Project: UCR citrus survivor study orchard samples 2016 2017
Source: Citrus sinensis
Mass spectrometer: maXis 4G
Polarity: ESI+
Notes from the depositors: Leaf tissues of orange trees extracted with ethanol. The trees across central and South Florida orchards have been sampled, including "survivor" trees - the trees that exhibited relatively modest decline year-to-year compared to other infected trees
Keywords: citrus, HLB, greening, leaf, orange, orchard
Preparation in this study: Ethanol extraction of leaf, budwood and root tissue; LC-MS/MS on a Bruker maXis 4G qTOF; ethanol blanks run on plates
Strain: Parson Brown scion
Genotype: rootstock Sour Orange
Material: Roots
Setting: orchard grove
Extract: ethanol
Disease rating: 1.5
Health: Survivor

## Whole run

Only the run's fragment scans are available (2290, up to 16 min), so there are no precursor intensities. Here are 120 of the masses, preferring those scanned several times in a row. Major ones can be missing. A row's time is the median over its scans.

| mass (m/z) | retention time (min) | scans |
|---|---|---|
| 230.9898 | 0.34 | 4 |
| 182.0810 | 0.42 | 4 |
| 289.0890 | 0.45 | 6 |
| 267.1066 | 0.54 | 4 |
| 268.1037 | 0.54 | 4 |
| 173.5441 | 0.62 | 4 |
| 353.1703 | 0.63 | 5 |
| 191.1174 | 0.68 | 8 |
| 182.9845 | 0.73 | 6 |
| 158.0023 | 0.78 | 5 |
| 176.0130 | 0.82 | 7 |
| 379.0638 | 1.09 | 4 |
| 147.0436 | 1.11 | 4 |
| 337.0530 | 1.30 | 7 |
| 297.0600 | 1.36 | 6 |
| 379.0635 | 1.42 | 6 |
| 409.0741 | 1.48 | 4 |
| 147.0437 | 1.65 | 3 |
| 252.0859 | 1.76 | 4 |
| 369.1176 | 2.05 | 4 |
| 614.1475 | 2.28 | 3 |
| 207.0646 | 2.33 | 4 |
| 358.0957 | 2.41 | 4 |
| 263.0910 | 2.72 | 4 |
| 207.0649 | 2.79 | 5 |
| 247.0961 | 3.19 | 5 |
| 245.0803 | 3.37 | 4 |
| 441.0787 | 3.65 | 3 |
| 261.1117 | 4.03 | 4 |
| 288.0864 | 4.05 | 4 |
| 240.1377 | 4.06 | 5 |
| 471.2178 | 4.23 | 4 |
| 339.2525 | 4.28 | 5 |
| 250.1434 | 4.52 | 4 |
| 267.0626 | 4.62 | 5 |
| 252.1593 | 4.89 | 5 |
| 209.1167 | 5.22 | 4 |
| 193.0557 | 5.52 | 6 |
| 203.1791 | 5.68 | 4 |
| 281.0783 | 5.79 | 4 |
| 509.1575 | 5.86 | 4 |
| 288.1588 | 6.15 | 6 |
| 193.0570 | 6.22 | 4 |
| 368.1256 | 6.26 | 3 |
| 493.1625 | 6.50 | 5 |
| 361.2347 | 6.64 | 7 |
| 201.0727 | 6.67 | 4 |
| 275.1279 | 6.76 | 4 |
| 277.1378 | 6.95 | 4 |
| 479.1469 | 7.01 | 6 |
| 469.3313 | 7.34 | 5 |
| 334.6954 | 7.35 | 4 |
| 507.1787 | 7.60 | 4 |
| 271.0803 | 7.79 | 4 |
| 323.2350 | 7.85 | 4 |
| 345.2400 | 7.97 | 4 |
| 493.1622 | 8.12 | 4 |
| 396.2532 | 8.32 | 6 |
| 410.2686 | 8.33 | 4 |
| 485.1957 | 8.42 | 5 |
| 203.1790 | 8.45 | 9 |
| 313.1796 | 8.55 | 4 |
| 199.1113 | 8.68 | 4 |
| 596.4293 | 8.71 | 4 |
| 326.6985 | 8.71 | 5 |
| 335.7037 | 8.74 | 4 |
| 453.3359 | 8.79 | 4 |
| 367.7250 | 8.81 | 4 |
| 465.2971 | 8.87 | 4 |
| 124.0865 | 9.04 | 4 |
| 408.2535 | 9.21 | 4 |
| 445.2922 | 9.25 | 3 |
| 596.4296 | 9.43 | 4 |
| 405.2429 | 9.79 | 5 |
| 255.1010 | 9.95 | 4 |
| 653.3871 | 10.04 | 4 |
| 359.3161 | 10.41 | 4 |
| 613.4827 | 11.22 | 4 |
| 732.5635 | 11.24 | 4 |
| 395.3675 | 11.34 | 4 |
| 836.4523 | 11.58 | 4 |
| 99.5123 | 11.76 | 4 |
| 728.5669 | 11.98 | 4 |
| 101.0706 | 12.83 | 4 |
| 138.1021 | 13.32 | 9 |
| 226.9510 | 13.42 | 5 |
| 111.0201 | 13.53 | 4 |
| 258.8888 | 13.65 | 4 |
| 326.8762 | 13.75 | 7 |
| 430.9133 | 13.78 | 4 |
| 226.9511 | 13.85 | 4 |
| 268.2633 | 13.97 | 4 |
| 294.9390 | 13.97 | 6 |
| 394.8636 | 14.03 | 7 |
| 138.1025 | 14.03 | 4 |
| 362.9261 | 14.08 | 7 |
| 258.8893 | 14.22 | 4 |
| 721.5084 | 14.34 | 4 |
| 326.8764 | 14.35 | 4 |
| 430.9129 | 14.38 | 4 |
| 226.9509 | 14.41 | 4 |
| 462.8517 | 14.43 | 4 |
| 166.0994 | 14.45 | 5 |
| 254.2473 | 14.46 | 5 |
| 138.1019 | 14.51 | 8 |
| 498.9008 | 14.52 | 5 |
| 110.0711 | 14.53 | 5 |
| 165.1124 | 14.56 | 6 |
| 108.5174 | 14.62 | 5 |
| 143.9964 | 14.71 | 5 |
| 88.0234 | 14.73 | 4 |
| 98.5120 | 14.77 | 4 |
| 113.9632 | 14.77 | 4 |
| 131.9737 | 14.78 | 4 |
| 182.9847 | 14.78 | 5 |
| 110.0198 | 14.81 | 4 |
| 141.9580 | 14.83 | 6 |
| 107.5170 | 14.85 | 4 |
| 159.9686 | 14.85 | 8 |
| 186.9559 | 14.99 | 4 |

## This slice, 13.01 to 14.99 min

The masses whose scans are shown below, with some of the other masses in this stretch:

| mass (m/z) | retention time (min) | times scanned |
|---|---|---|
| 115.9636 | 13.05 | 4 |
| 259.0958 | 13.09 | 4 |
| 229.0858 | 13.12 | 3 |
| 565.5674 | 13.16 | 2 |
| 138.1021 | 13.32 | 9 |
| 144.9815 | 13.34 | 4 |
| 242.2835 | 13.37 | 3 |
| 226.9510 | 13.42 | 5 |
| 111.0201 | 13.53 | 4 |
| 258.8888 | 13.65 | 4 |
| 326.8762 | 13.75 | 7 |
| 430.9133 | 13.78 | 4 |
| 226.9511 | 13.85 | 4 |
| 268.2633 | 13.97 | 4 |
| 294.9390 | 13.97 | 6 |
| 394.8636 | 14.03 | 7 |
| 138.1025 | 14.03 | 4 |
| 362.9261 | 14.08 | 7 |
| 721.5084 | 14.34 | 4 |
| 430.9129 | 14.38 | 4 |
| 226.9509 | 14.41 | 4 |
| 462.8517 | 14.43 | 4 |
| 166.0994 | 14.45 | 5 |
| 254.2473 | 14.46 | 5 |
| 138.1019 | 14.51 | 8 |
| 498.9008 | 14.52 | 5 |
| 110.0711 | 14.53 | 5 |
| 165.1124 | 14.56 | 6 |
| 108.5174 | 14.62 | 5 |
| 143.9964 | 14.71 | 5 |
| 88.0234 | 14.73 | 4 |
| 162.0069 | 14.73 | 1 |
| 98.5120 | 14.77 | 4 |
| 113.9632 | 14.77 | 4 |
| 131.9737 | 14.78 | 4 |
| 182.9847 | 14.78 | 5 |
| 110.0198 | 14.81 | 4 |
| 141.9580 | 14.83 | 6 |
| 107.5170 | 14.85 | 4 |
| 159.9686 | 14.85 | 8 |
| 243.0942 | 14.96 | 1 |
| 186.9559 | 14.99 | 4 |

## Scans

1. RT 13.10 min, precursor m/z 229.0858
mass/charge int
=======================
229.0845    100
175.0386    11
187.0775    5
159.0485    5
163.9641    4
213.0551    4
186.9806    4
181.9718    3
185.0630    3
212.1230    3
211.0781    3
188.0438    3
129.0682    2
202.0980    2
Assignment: Composition C14H13O3+; not identified further.

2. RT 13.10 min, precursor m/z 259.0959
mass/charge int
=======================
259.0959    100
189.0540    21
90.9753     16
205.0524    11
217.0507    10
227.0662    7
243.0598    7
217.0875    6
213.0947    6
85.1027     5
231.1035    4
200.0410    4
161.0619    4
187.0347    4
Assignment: Composition C15H15O4+; not identified further.

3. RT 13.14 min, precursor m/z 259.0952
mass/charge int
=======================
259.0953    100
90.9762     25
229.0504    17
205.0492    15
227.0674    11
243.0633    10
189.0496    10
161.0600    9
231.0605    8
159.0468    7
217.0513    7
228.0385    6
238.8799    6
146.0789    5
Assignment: Composition C15H15O4+; not identified further. A better scan would help confirm this.

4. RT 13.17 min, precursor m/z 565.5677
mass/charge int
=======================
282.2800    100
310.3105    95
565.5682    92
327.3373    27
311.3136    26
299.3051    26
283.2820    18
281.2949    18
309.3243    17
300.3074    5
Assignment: [M+H]+ of C36H72N2O2; probably N-[2-(hexadecanoylamino)ethyl]octadecanamide, CCCCCCCCCCCCCCCCCC(=O)NCCNC(=O)CCCCCCCCCCCCCCC or a near isomer.
Peak assignments: 281.2949 C18H37N2+; 282.2800 C18H36NO+; 299.3051 C18H39N2O+; 310.3105 C20H40NO+; 327.3373 C20H43N2O+; 565.5682 C36H73N2O2+ (precursor)

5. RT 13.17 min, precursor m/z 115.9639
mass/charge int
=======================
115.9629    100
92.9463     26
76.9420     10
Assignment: Reads as inorganic or metal-containing ion. A better scan would help confirm this.

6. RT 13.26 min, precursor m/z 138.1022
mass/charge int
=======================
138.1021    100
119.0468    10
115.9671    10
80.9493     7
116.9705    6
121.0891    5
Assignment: Ion C7H12N3+, likely [M+H]+ of C7H11N3; structure open.

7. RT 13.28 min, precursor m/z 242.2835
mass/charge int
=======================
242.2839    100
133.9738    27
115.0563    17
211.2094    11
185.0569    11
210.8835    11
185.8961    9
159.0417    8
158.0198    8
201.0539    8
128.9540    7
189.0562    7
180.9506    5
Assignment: Tentative composition C16H36N+.

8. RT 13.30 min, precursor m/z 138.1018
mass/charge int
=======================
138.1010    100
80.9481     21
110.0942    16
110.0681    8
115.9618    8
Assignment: Tentative composition C7H12N3+. A better scan would help confirm this.

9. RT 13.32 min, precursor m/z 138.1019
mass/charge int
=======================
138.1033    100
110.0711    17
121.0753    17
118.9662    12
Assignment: Ion C7H12N3+, likely [M+H]+ of C7H11N3; structure open.
Peak assignments: 110.0711 C5H8N3+ loss of C2H4; 121.0753 C7H9N2+ loss of NH3; 138.1033 C7H12N3+ (precursor)
Chance of each structure for C7H11N3 [M+H]+: 15% 1,2,3,4,6,7-hexahydropyrido[3,4-b]pyrazine, C1=C2NCCNC2=CNC1; 6% 4-N-ethylpyridine-3,4-diamine, CCNc1ccncc1N; 3% 2-N-ethylpyridine-2,3-diamine, CCNc1ncccc1N; 76% other

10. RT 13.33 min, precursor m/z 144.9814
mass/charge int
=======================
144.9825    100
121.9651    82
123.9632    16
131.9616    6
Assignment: Reads as inorganic or metal-containing ion.

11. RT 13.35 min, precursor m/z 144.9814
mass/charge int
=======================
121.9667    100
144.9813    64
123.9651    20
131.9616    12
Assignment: Reads as inorganic or metal-containing ion.

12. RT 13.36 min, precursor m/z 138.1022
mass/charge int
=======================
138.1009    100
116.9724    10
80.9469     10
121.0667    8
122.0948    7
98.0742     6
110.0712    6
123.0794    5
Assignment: Ion C7H12N3+, likely [M+H]+ of C7H11N3; structure open.

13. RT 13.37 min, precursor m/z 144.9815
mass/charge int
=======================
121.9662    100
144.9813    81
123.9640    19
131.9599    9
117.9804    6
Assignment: Reads as inorganic or metal-containing ion.

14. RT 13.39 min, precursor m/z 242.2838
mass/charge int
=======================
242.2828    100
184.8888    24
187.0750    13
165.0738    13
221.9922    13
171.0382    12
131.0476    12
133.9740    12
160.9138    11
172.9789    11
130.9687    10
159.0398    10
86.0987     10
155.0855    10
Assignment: Composition C16H36N+; not identified further.

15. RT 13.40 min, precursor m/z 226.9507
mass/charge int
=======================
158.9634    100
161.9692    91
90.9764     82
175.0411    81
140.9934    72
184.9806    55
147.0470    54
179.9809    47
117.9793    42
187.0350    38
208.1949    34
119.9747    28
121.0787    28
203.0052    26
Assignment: Reads as salt cluster ion. A better scan would help confirm this.

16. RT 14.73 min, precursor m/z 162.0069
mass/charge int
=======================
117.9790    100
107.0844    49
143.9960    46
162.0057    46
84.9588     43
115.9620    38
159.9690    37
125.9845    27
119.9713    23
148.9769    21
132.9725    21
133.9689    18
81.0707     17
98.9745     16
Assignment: Reads as inorganic or metal-containing ion.

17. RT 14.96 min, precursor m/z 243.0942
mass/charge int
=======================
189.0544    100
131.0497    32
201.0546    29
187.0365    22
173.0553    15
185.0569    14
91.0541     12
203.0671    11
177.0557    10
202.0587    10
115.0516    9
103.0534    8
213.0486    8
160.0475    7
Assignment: Low-mass fragments fit 173.0553 C6H9N2O4+, 91.0541 C7H7+.

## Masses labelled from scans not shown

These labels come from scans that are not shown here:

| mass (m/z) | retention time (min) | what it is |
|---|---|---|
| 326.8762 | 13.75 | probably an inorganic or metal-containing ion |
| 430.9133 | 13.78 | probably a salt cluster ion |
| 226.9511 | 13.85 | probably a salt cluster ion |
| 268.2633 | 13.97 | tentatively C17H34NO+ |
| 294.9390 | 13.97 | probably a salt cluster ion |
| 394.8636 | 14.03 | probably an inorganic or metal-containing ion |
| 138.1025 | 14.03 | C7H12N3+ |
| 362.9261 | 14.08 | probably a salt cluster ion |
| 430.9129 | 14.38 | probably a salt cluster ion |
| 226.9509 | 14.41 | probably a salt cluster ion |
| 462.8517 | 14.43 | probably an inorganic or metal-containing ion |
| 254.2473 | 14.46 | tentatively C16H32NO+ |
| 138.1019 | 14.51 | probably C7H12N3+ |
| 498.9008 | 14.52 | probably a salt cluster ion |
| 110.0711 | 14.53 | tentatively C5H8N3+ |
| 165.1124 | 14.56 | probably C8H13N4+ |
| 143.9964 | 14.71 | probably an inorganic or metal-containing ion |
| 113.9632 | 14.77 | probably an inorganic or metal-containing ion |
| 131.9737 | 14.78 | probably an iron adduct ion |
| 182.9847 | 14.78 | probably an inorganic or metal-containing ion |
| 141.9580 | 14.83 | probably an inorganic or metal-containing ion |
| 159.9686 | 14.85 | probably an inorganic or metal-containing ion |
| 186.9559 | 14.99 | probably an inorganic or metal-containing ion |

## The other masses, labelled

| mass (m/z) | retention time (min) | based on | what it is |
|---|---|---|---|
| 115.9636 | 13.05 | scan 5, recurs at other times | probably an inorganic or metal-containing ion (perhaps background, or a peak's tail) |
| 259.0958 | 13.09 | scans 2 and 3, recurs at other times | probably C15H15O4+ (perhaps background, or a peak's tail) |
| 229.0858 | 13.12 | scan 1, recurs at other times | probably C14H13O3+ (perhaps background, or a peak's tail) |
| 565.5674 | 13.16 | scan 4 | likely N-[2-(hexadecanoylamino)ethyl]octadecanamide or an isomer, C36H72N2O2 [M+H]+, usually a lab contaminant |
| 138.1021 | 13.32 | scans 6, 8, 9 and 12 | probably C7H11N3 [M+H]+ |
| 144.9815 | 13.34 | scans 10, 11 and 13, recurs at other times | probably an inorganic or metal-containing ion (perhaps background, or a peak's tail) |
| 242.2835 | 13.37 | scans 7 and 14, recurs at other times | tentatively C16H36N+ (perhaps background, or a peak's tail) |
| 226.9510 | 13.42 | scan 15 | probably a salt cluster ion |
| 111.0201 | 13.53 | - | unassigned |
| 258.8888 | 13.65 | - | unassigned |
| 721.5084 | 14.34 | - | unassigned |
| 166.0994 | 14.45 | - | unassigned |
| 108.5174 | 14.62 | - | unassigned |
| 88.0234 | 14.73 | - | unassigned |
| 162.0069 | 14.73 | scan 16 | probably an inorganic or metal-containing ion |
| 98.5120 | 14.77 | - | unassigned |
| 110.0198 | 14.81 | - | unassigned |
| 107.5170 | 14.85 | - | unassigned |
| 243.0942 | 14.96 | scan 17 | unassigned |